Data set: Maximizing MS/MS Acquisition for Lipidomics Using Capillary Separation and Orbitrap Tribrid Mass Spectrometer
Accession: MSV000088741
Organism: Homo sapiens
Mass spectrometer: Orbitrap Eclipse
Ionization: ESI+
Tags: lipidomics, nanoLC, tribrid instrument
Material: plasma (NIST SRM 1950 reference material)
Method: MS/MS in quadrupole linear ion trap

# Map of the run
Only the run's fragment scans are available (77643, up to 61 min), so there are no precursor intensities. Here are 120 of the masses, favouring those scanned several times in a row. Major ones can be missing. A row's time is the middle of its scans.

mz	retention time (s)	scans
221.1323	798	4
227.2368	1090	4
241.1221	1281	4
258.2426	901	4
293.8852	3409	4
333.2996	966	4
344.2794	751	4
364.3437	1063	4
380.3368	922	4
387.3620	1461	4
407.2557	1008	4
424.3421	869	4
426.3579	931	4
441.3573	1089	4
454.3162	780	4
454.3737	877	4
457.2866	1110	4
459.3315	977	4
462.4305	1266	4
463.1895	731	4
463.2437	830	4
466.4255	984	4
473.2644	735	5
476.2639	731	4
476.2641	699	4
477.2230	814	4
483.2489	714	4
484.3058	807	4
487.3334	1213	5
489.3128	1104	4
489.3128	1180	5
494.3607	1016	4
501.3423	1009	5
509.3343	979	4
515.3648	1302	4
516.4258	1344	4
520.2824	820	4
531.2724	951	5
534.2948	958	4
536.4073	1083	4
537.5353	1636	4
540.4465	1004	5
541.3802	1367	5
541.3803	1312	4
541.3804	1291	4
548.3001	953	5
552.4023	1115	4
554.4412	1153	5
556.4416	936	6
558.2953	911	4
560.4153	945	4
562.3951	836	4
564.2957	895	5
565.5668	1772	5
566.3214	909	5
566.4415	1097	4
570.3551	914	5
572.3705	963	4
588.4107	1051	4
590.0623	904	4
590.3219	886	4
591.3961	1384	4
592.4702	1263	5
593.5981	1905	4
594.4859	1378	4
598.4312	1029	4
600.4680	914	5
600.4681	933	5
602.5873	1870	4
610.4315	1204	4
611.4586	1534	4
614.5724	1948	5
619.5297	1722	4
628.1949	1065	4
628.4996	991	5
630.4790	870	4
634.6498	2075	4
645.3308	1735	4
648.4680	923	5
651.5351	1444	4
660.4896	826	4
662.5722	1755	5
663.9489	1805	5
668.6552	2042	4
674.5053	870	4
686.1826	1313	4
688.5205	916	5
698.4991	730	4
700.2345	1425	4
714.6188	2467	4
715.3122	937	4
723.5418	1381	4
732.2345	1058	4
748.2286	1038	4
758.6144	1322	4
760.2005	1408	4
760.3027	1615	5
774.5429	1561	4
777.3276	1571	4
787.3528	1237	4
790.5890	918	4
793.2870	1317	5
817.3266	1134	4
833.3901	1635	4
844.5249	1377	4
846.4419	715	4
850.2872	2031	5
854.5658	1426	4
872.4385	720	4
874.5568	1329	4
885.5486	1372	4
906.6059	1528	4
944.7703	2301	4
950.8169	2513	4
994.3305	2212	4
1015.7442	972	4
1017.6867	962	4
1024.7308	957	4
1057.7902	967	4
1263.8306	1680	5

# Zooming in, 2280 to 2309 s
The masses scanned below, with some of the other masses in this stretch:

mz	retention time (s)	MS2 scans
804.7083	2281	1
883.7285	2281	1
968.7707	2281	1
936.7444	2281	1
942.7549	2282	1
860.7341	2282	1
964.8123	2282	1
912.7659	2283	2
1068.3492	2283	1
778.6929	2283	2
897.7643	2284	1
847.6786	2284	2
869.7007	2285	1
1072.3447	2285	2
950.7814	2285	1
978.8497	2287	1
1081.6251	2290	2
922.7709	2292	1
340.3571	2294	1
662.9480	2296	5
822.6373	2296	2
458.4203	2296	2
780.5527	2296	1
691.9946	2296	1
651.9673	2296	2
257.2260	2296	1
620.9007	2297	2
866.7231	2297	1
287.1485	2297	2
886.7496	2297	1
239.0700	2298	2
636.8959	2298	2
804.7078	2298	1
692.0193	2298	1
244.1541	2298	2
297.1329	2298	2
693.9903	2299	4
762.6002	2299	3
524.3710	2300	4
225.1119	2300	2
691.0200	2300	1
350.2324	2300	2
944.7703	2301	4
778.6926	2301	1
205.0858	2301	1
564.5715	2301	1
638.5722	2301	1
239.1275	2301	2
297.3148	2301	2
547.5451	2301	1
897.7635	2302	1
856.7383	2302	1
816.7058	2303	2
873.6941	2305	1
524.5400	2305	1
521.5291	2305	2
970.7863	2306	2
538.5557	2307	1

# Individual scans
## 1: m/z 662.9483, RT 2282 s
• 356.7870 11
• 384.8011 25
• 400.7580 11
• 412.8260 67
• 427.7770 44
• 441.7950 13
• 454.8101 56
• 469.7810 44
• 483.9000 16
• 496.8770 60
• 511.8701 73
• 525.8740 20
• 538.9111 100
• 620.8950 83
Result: Likely inorganic or metal-containing ion.

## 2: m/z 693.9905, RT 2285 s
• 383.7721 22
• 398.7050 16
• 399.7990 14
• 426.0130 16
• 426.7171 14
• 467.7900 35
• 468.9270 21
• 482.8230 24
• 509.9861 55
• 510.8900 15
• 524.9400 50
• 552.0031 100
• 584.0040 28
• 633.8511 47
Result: Likely inorganic or metal-containing ion.

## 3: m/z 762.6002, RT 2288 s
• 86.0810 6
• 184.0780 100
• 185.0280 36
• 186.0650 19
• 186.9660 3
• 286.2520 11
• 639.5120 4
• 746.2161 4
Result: Ion formula C42H85NO8P+; adduct and structure open. Much of the strong signal is not assigned to this ion.

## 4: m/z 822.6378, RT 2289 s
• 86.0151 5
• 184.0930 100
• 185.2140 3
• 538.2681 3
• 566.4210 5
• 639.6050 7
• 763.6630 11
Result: Tentative composition C48H89NO7P+. This scan alone may not settle the call.

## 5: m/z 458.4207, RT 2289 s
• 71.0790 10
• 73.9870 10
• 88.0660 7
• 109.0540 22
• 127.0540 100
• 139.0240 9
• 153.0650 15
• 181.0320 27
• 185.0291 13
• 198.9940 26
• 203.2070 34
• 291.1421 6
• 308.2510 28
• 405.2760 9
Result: Tentative composition C27H56NO4+. Much of the strong signal is not assigned to this ion.

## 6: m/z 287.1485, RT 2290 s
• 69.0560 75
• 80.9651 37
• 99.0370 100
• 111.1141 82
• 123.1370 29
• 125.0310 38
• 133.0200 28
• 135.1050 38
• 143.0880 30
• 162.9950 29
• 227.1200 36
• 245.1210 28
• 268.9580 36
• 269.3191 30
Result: Not annotated.

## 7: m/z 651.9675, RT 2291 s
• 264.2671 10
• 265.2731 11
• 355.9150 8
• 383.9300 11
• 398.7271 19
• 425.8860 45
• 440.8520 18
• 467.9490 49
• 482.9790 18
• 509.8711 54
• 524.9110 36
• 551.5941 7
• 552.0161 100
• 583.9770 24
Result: Likely inorganic or metal-containing ion.

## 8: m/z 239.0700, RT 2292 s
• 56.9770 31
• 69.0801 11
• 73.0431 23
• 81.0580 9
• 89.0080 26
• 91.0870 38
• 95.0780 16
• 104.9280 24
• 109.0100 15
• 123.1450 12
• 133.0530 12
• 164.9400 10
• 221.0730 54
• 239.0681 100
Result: Not annotated.

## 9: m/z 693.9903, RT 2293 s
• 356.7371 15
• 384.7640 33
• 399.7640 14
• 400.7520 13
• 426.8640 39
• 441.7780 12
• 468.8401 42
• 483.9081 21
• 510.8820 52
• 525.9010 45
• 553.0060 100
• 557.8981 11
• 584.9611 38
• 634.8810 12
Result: Likely inorganic or metal-containing ion.

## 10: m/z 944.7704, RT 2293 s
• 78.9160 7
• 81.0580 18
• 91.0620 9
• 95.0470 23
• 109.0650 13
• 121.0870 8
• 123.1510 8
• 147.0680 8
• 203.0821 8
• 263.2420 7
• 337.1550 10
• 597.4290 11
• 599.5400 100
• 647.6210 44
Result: Tentative composition C61H102NO6+. Likely class: Glycerolipids.
Peaks:
  109.0650 C7H9O+

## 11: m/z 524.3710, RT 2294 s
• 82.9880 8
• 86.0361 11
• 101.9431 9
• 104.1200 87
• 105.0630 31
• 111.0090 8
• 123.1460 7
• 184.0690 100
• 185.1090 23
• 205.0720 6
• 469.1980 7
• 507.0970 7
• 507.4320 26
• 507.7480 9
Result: Ion formula C26H55NO7P+; adduct and structure open. Much of the strong signal is not assigned to this ion.

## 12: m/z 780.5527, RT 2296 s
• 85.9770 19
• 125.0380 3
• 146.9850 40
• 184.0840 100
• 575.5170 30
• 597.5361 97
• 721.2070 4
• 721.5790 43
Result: Tentative composition C42H80NNaO8P+. This ion alone may not settle the call.
Peaks:
  575.5170 C41H67O+
  597.5361 C37H74O3P+

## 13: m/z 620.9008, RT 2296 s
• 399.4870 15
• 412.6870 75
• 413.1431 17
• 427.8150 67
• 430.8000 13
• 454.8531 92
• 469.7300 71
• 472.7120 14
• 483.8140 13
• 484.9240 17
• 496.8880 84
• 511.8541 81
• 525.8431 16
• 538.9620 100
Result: Likely inorganic or metal-containing ion.

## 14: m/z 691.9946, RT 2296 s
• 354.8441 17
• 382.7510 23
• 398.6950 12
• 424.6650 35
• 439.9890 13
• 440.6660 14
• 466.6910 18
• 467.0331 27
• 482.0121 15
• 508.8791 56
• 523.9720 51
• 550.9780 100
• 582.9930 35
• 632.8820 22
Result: Likely inorganic or metal-containing ion.

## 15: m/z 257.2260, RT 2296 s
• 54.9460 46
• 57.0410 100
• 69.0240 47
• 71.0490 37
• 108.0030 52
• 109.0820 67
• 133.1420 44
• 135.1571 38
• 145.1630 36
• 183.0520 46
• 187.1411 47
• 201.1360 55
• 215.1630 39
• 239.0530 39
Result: No confident match or formula.

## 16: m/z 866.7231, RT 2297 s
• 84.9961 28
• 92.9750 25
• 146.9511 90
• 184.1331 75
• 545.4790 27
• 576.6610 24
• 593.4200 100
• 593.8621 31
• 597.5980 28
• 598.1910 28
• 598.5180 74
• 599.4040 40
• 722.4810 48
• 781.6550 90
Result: Tentative composition C55H96NO6+. Much of the strong signal is not assigned to this ion.

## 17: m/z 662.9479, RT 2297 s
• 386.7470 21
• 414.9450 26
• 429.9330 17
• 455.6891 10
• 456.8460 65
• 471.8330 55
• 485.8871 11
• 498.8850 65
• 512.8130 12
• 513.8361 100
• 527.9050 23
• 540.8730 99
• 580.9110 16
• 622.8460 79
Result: Likely inorganic or metal-containing ion.

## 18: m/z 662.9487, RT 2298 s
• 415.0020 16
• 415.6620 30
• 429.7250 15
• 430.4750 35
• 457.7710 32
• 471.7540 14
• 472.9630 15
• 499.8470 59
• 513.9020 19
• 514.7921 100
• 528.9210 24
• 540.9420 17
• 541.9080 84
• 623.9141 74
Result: Likely inorganic or metal-containing ion.

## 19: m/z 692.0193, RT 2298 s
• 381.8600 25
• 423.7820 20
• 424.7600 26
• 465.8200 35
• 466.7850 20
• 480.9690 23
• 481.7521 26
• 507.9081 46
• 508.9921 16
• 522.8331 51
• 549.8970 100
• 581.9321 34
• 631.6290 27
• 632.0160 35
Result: Likely inorganic or metal-containing ion.

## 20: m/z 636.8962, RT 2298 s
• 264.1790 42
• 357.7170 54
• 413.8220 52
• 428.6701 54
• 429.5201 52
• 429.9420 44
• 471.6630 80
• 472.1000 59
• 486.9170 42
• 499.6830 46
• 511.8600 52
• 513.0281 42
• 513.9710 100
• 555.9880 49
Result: Likely inorganic or metal-containing ion.

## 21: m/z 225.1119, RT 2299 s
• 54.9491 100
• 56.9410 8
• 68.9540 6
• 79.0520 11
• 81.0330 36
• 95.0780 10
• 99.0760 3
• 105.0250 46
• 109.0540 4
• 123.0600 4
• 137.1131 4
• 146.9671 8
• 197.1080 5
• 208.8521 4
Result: Ion formula C12H17O4+; adduct and structure open. This scan alone may not settle the call.

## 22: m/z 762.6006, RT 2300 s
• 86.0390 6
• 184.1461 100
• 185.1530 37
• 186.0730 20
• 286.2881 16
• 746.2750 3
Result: Tentative composition C42H85NO8P+.
Peaks:
  185.1530 C11H21O2+

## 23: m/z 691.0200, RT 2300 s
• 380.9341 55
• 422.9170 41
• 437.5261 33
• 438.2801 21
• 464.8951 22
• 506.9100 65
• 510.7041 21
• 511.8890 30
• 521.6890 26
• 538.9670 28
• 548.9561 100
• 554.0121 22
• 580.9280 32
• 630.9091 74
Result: Likely inorganic or metal-containing ion.

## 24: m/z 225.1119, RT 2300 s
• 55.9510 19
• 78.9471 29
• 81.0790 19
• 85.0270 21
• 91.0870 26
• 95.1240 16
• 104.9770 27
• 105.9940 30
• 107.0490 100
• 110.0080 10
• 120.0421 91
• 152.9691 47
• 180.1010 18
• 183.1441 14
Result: Tentative composition C12H17O4+. Much of the strong signal is not assigned to this ion.

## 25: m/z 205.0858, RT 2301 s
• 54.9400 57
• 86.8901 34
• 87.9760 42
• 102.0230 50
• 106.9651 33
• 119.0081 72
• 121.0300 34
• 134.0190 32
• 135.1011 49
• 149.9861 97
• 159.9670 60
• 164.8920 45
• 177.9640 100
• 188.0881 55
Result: Unknown.

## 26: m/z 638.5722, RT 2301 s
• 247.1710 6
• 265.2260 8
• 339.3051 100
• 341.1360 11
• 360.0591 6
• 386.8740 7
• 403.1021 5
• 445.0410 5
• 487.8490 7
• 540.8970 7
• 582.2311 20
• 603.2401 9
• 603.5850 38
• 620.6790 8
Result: Tentative composition C39H76NO5+.

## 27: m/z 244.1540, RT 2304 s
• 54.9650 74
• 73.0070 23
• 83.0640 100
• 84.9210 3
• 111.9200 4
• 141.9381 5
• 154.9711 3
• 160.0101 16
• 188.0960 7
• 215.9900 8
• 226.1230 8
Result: Tentative composition C12H22NO4+. This scan alone may not settle the call. Much of the strong signal is not assigned to this ion.

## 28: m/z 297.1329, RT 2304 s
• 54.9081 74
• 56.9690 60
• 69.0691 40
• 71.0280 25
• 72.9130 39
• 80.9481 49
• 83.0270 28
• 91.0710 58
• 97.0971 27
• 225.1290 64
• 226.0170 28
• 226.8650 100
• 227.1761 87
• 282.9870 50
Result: Unassigned.

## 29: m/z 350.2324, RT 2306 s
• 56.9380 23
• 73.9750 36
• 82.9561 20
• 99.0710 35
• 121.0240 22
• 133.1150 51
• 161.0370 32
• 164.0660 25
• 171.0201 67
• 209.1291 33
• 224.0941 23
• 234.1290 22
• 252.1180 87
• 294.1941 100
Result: Tentative composition C20H32NO4+. This scan alone may not settle the call. Much of the strong signal is not assigned to this ion.

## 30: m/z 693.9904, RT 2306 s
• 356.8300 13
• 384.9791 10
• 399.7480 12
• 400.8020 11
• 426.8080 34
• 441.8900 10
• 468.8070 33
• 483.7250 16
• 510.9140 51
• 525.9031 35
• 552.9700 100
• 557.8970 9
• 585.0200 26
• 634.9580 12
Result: Likely inorganic or metal-containing ion.

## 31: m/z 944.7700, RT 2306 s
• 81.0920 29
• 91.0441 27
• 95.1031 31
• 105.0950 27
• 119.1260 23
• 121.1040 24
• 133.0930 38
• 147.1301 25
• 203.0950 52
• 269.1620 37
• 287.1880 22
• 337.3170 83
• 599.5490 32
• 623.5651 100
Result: Tentative composition C61H102NO6+. Much of the strong signal is not assigned to this ion.

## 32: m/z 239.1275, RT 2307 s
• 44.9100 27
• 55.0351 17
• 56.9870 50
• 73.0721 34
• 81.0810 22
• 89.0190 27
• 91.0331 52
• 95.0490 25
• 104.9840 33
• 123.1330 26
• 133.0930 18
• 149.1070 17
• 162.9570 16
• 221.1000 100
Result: Not annotated.

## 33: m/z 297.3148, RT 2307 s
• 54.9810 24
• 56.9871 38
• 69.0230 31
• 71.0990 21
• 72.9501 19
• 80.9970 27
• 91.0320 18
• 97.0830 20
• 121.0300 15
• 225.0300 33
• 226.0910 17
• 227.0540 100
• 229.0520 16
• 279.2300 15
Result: Unknown.

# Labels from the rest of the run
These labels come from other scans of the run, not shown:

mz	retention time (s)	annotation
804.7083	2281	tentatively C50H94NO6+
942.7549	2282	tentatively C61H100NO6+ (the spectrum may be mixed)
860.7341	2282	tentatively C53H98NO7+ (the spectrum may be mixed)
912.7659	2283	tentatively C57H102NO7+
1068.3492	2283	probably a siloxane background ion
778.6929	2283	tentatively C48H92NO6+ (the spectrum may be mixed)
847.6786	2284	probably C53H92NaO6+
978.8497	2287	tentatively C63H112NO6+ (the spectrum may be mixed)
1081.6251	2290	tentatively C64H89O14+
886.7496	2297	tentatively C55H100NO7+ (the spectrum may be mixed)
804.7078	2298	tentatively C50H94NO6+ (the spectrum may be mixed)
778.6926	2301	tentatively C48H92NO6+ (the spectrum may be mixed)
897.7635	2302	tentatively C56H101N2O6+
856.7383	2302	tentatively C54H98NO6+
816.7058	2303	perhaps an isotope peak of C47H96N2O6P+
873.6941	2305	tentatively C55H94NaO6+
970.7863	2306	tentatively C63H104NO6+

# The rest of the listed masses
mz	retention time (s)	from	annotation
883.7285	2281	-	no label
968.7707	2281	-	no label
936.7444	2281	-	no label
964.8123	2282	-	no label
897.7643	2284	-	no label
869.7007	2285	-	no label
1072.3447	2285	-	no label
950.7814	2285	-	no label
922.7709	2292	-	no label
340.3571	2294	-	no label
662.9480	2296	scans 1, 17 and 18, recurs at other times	probably an inorganic or metal-containing ion (perhaps background, or a peak's tail)
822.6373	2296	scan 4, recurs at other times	tentatively C48H89NO7P+ (perhaps background, or a peak's tail)
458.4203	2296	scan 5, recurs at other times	tentatively C27H56NO4+ (the spectrum may be mixed) (perhaps background, or a peak's tail)
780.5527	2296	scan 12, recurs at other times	tentatively C42H80NNaO8P+ (perhaps background, or a peak's tail)
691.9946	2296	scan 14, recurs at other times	probably an inorganic or metal-containing ion (perhaps background, or a peak's tail)
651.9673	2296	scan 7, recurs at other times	probably an inorganic or metal-containing ion (perhaps background, or a peak's tail)
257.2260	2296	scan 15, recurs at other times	no label (perhaps background, or a peak's tail)
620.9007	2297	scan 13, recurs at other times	probably an inorganic or metal-containing ion (perhaps background, or a peak's tail)
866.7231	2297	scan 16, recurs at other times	tentatively C55H96NO6+ (the spectrum may be mixed) (perhaps background, or a peak's tail)
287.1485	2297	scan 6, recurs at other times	no label (perhaps background, or a peak's tail)
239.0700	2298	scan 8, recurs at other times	no label (perhaps background, or a peak's tail)
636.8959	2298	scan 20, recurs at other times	probably an inorganic or metal-containing ion (perhaps background, or a peak's tail)
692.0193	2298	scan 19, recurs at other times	probably an inorganic or metal-containing ion (perhaps background, or a peak's tail)
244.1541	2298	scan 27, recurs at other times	tentatively C12H22NO4+ (the spectrum may be mixed) (perhaps background, or a peak's tail)
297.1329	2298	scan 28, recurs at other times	no label (perhaps background, or a peak's tail)
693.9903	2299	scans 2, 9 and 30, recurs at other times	probably an inorganic or metal-containing ion (perhaps background, or a peak's tail)
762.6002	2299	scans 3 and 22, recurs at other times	probably C42H85NO8P+ (the spectrum may be mixed) (perhaps background, or a peak's tail)
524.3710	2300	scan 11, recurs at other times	probably C26H55NO7P+ (the spectrum may be mixed) (perhaps background, or a peak's tail)
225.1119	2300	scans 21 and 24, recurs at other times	probably C12H17O4+ (perhaps background, or a peak's tail)
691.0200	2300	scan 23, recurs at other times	probably an inorganic or metal-containing ion (perhaps background, or a peak's tail)
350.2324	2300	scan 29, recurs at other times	tentatively C20H32NO4+ (the spectrum may be mixed) (perhaps background, or a peak's tail)
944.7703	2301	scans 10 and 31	tentatively C61H102NO6+
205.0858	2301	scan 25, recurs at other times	no label (perhaps background, or a peak's tail)
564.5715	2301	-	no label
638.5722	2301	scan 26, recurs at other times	tentatively C39H76NO5+ (perhaps background, or a peak's tail)
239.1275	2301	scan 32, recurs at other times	no label (perhaps background, or a peak's tail)
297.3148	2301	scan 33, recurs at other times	no label (perhaps background, or a peak's tail)
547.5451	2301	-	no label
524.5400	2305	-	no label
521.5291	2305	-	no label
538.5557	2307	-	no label